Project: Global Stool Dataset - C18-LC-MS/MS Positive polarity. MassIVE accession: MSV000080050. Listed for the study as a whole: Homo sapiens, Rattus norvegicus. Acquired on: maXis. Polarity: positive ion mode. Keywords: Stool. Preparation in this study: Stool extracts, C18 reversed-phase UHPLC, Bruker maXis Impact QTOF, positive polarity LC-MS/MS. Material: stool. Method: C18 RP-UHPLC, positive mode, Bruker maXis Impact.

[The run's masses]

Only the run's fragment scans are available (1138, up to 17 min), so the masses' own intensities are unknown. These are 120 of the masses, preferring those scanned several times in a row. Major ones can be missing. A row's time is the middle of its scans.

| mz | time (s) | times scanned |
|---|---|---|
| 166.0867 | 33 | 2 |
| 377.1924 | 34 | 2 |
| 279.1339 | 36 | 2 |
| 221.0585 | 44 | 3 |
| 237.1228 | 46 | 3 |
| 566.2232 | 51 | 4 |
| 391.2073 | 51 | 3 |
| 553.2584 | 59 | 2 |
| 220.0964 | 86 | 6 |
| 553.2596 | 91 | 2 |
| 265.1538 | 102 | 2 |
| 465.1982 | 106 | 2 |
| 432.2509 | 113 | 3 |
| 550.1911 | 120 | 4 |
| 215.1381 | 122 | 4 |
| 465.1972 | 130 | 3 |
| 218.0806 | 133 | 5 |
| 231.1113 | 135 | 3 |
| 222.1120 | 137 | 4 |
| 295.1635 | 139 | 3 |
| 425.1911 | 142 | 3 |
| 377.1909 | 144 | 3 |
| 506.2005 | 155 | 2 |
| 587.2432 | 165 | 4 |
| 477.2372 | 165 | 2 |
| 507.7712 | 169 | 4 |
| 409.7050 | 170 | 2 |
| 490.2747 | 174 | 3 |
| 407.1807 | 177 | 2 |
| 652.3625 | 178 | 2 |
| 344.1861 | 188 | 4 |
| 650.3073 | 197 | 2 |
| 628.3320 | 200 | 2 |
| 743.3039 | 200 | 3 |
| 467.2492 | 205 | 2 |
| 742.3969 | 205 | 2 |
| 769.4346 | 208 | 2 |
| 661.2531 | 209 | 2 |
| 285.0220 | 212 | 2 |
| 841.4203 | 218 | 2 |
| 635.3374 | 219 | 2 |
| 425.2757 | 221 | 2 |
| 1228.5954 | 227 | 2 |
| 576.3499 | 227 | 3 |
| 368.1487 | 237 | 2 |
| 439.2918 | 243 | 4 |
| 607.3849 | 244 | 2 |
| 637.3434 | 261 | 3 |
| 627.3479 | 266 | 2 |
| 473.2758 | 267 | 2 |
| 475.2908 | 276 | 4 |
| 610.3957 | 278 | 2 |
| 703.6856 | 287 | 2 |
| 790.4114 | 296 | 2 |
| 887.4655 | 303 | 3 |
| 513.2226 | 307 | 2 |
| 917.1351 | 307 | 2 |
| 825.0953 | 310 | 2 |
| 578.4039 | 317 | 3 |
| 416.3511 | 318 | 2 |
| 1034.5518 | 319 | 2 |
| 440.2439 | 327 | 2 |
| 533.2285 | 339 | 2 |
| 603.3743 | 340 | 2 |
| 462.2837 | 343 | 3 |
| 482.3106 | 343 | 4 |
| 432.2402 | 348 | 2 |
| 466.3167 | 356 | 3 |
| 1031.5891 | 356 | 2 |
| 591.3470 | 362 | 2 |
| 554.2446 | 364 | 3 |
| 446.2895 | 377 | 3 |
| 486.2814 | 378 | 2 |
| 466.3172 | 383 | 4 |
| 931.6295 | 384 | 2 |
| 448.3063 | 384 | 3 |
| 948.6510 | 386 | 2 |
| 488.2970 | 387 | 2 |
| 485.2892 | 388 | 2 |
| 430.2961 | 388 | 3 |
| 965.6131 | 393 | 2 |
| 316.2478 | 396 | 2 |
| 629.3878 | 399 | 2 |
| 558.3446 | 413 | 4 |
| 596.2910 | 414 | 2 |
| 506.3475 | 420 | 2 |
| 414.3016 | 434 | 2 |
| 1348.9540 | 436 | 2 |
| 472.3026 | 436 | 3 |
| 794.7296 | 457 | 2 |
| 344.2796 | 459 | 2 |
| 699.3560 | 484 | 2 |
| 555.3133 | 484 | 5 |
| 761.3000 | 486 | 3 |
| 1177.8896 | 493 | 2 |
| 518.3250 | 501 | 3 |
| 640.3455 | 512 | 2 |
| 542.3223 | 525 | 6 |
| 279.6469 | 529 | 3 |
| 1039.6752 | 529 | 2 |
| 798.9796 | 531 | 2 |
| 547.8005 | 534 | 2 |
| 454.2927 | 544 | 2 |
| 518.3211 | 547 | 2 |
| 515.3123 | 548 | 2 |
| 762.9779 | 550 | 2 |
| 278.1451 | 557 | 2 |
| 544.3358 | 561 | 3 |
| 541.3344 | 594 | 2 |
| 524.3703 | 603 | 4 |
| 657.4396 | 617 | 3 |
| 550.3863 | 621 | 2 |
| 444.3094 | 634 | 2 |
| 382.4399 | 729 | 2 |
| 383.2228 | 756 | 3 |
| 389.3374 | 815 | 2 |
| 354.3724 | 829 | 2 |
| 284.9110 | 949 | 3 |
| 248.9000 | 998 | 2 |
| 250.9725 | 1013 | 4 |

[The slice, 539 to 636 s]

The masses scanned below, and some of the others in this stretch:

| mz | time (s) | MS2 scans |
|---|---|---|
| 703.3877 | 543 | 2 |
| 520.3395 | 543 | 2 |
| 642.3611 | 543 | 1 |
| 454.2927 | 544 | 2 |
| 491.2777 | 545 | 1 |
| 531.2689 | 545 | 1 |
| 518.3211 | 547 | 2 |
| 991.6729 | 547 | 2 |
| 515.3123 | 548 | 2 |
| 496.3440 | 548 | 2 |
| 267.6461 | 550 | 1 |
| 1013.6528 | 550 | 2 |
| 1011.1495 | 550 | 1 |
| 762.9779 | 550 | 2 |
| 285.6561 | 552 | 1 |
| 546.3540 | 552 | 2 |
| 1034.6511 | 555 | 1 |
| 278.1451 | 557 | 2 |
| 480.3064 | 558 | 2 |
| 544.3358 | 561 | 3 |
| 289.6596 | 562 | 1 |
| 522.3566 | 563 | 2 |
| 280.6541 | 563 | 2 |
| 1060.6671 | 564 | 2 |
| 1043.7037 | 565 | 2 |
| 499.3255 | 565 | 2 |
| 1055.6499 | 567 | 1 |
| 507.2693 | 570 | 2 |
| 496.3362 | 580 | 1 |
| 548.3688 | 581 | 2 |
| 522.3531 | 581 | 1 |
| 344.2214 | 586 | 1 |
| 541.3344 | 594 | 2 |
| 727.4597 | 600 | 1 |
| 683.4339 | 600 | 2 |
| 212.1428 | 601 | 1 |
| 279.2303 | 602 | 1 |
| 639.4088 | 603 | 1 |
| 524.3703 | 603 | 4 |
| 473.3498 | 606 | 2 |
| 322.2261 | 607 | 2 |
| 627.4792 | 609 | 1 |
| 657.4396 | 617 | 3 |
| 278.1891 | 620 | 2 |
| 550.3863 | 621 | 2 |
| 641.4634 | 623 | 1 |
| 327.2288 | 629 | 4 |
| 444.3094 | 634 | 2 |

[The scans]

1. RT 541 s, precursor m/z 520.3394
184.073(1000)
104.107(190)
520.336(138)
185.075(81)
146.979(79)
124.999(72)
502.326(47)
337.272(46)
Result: Composition C26H51NO7P+; not identified further. (p = 1.00). Likely class: Glycerophospholipids.
Peak formulas, by exact mass:
- 104.107 = C5H14NO+
- 124.999 = C2H6O4P+
- 184.073 = C5H15NO4P+
- 337.272 = C21H37O3+
- 502.326 = C26H49NO6P+ (H2O lost)
- 520.336 = C26H51NO7P+ precursor

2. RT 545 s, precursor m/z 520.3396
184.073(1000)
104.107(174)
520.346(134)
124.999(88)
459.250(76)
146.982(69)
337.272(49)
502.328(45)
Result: Ion C26H51NO7P+, likely [M+H]+ of C26H50NO7P; structure open. (p = 0.92). Likely class: Glycerophospholipids.
Peak formulas, by exact mass:
- 104.107 = C5H14NO+
- 124.999 = C2H6O4P+
- 184.073 = C5H15NO4P+
- 337.272 = C21H37O3+
- 502.328 = C26H49NO6P+ (H2O lost)

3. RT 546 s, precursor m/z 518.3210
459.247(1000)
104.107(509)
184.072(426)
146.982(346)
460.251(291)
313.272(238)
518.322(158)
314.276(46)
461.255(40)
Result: Composition C24H50NNaO7P+; not identified further. (p = 1.00). Likely class: Glycerophospholipids.
Peak formulas, by exact mass:
- 104.107 = C5H14NO+
- 146.982 = C2H5NaO4P+
- 313.272 = C19H37O3+
- 459.247 = C21H41NaO7P+ (C3H9N lost)
- 518.322 = C24H50NNaO7P+ precursor

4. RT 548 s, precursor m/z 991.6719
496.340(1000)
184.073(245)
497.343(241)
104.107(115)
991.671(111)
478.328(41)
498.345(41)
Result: Composition C48H101N2O14P2+; not identified further. (p = 0.98). Likely class: Glycerophospholipids.
Peak formulas, by exact mass:
- 104.107 = C5H14NO+
- 184.073 = C5H15NO4P+
- 991.671 = C48H101N2O14P2+ precursor

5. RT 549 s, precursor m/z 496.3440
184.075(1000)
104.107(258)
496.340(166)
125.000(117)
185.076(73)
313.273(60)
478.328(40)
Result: Composition C24H51NO7P+; not identified further. (p = 0.99).
Peak formulas, by exact mass:
- 104.107 = C5H14NO+
- 125.000 = C2H6O4P+
- 184.075 = C12H10NO+
- 313.273 = C19H37O3+
- 478.328 = C24H49NO6P+ (H2O lost)
- 496.340 = C24H51NO7P+ precursor

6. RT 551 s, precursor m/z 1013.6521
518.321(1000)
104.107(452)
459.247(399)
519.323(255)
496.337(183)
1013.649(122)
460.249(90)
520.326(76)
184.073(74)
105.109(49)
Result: Composition C48H100N2NaO14P2+; not identified further. (p = 0.99). Likely class: Glycerophospholipids.
Peak formulas, by exact mass:
- 104.107 = C5H14NO+
- 1013.649 = C48H100N2NaO14P2+ precursor

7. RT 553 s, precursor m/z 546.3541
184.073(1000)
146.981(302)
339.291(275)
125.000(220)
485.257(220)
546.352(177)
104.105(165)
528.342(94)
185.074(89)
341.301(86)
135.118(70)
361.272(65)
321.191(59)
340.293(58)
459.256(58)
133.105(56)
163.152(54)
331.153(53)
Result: Probably LPC 20:3, C28H52NO7P, as [M+H]+. (p = 0.76).
Peak formulas, by exact mass:
- 125.000 = C2H6O4P+
- 184.073 = C5H15NO4P+
- 339.291 = C21H39O3+
- 361.272 = C23H37O3+
- 528.342 = C28H51NO6P+ (H2O lost)
- 546.352 = C28H53NO7P+ precursor

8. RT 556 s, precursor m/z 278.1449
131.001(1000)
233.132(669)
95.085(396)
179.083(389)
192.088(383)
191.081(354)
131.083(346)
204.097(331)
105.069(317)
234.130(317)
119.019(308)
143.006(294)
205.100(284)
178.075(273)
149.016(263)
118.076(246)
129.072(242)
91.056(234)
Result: By mass alone: 95.085 C7H11+.

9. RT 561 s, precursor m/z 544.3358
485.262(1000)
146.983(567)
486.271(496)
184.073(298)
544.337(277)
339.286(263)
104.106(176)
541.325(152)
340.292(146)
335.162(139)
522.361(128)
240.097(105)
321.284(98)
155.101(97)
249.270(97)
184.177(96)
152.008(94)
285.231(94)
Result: A weak lead: LPC 18:1, C26H52NO7P, [M+Na]+. (p = 0.58).
Peak formulas, by exact mass:
- 104.106 = C5H14NO+
- 146.983 = C4H4O4P+
- 152.008 = CH8NNaO4P+
- 335.162 = C15H28O6P+
- 485.262 = C23H43NaO7P+ (C3H9N lost)
- 544.337 = C26H52NNaO7P+ precursor

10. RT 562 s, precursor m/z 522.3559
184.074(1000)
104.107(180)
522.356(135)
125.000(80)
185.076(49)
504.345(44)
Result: Comes out with scan 9, and the two masses fit one molecule, C26H52NO7P, as [M+Na]+ there and [M+H]+ here. LPC 18:1, C26H52NO7P, [M+H]+; lysophosphatidylcholine by its class-specific fragments.
Peak formulas, by exact mass:
- 104.107 = C5H14NO+
- 125.000 = C2H6O4P+
- 184.074 = C5H15NO4P+
- 504.345 = C26H51NO6P+ (H2O lost)
- 522.356 = C26H53NO7P+ precursor

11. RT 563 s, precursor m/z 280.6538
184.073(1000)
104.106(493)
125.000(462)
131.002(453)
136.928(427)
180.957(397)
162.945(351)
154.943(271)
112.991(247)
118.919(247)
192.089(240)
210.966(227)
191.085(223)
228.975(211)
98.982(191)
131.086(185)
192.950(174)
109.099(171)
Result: Likely inorganic or metal-containing ion. A better scan would help confirm this. (p = 0.78)

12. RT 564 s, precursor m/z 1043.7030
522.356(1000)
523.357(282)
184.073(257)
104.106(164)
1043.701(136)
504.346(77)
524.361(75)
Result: Comes out with scan 10, and the two masses fit one molecule, C26H52NO7P, as [M+H]+ there and [2M+H]+ here. So this ion is probably C52H105N2O14P2+.

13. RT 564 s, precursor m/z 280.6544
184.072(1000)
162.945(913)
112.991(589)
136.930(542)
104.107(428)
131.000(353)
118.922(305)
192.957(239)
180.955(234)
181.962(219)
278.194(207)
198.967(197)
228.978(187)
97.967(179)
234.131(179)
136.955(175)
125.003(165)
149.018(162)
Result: Likely inorganic or metal-containing ion. (p = 0.80)

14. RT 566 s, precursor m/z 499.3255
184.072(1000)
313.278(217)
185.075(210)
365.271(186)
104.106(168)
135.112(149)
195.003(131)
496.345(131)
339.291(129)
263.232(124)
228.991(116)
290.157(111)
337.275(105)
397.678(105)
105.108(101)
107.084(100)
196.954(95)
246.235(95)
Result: Mass differences fit C6H10O5 to 337.275. By mass alone: 104.106 C5H14NO+. Commonly read as 104.106 (choline), though other structures fit.

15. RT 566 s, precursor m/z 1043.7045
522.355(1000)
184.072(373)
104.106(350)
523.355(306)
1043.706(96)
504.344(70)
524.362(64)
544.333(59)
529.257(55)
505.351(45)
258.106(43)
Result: Elutes with scan 10, and together they fit one molecule, C26H52NO7P, as [M+H]+ there and [2M+H]+ here. The ion is then C52H105N2O14P2+.

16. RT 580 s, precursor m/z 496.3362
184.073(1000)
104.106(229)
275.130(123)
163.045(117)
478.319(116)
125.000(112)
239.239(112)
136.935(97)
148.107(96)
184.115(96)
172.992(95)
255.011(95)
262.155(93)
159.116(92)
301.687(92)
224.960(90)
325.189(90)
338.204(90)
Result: Best ion formula, uncertain: C24H51NO7P+. (p = 0.57).
Peak formulas, by exact mass:
- 104.106 = C5H14NO+
- 125.000 = C2H6O4P+
- 159.116 = C12H15+
- 184.073 = C5H15NO4P+
- 262.155 = C12H25NO3P+

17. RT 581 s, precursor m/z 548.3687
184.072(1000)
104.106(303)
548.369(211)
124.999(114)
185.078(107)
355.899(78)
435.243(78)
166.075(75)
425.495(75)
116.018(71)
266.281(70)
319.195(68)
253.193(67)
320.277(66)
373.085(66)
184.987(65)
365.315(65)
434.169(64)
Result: Fragments are those of a lysophosphatidylcholine. Mass fits LPC 20:2, C28H54NO7P, as [M+H]+. The chain is known only by its carbons and double bonds.
Peak formulas, by exact mass:
- 104.106 = C5H14NO+
- 124.999 = C2H6O4P+
- 184.072 = C5H15NO4P+
- 253.193 = C12H30O3P+
- 320.277 = C17H38NO4+
- 365.315 = C20H46O3P+
- 548.369 = C28H55NO7P+ precursor

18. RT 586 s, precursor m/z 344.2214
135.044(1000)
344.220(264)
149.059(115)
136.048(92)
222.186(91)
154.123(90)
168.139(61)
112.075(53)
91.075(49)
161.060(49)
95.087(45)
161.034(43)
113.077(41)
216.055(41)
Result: Composition C21H30NO3+; not identified further. (p = 0.99). Likely class: Benzodioxoles.
Peak formulas, by exact mass:
- 91.075 = C4H11O2+
- 112.075 = C6H10NO+
- 135.044 = C8H7O2+
- 149.059 = C9H9O2+
- 154.123 = C9H16NO+
- 161.060 = C10H9O2+
- 168.139 = C10H18NO+
- 222.186 = C14H24NO+
- 344.220 = C21H30NO3+ precursor

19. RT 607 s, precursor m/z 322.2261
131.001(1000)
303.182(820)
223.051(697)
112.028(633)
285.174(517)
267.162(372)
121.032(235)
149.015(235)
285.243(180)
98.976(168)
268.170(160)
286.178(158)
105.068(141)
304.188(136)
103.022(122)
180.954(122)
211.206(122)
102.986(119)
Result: Not annotated.

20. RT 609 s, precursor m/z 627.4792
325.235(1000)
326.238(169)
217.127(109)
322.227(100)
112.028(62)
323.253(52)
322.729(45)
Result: Composition C34H68NaO8+; not identified further. (p = 0.99).
Peak formulas, by exact mass:
- 323.253 = C18H36NaO3+

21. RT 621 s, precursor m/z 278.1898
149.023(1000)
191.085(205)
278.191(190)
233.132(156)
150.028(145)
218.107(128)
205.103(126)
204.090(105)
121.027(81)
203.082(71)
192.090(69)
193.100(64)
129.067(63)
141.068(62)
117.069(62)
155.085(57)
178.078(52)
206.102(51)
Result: Best ion formula, uncertain: C20H24N+. Some main peaks are unassigned, so the spectrum may be mixed.

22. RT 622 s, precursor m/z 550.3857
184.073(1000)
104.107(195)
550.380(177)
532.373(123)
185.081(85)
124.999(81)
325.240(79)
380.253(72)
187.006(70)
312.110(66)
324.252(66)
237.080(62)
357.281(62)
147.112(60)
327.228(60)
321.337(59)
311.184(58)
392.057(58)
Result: LPC 20:1, C28H56NO7P, [M+H]+; lysophosphatidylcholine by its class-specific fragments.
Peak formulas, by exact mass:
- 104.107 = C5H14NO+
- 124.999 = C2H6O4P+
- 184.073 = C5H15NO4P+
- 185.081 = C9H13O4+
- 324.252 = C19H34NO3+
- 327.228 = C15H36O5P+
- 380.253 = C18H39NO5P+
- 532.373 = C28H55NO6P+ (H2O lost)
- 550.380 = C28H57NO7P+ precursor

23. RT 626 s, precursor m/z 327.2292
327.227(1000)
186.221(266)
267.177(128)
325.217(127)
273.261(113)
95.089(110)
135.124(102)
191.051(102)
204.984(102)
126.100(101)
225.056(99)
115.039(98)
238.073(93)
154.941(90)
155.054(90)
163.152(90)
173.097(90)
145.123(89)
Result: Best ion formula, uncertain: C20H32NaO2+. A better scan would help confirm this.

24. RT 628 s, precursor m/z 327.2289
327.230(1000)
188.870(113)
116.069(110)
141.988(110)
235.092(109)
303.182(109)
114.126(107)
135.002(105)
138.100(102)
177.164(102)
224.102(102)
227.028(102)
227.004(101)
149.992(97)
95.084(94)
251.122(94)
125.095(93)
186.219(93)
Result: Best ion formula, uncertain: C20H32NaO2+. A better scan would help confirm this.

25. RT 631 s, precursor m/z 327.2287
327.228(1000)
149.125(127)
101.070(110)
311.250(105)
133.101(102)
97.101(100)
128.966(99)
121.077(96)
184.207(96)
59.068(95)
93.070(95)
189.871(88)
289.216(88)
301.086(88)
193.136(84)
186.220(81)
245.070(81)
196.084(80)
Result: Best ion formula, uncertain: C20H32NaO2+. A better scan would help confirm this.

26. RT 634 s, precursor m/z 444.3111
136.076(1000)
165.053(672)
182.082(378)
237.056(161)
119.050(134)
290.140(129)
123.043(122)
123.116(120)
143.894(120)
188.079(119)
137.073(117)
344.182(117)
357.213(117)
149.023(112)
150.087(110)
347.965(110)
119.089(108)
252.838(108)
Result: A weak lead: FA 18:2 amide of tyrosine, C27H41NO4, [M+H]+. (p = 0.54).
Peak formulas, by exact mass:
- 119.050 = C8H7O+
- 123.043 = C7H7O2+
- 123.116 = C9H15+
- 136.076 = C8H10NO+
- 149.023 = C8H5O3+
- 165.053 = C9H9O3+
- 182.082 = C9H12NO3+

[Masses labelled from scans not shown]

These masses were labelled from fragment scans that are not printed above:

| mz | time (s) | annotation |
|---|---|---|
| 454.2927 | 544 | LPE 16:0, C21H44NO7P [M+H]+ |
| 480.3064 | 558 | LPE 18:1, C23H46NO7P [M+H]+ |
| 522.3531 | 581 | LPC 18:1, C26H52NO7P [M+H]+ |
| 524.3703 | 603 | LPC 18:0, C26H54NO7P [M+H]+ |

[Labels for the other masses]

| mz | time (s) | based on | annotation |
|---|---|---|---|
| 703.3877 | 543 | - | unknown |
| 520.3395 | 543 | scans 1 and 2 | probably C26H50NO7P [M+H]+ |
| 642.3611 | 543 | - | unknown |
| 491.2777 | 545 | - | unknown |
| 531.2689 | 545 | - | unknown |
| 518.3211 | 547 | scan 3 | C24H50NNaO7P+ |
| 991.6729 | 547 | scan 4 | C48H101N2O14P2+ |
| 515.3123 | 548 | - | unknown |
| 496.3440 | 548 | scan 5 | C24H51NO7P+ |
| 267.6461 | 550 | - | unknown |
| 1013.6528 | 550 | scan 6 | C48H100N2NaO14P2+ |
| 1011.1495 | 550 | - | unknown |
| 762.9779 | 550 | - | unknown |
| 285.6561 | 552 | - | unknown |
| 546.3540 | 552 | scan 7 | likely LPC 20:3, C28H52NO7P [M+H]+ |
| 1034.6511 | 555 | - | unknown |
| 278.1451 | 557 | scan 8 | unknown |
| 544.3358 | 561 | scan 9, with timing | probably [M+Na]+ of the molecule that gives 522.3566 (LPC 18:1) |
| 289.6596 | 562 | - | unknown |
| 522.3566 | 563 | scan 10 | LPC 18:1, C26H52NO7P [M+H]+ |
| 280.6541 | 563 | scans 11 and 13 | probably an inorganic or metal-containing ion |
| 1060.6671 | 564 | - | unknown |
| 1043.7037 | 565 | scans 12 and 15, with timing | probably [2M+H]+ of the molecule that gives 522.3566 (LPC 18:1) |
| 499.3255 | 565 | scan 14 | unknown |
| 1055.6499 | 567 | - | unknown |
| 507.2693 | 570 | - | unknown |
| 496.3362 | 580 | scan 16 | tentatively C24H51NO7P+ |
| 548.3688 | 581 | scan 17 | LPC 20:2, C28H54NO7P [M+H]+ |
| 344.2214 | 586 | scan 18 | C21H30NO3+ |
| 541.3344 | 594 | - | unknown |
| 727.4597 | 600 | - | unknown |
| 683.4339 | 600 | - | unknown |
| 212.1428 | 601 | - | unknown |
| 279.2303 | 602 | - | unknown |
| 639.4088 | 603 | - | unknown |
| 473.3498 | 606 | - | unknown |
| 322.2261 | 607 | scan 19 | unknown |
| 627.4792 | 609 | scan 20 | C34H68NaO8+ |
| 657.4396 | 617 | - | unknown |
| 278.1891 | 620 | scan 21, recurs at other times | tentatively C20H24N+ (the spectrum may be mixed) (perhaps background, or a peak's tail) |
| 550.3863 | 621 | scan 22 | LPC 20:1, C28H56NO7P [M+H]+ |
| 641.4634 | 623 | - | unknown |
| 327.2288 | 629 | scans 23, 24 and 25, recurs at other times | tentatively C20H32NaO2+ (perhaps background, or a peak's tail) |
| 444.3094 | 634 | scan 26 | tentatively FA 18:2 amide of tyrosine, C27H41NO4 [M+H]+ |

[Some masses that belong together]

- At 563 s, 3 masses probably come from one molecule, LPC 18:1 (C26H52NO7P): 522.3566 [M+H]+, 544.3358 [M+Na]+ and 1043.7037 [2M+H]+.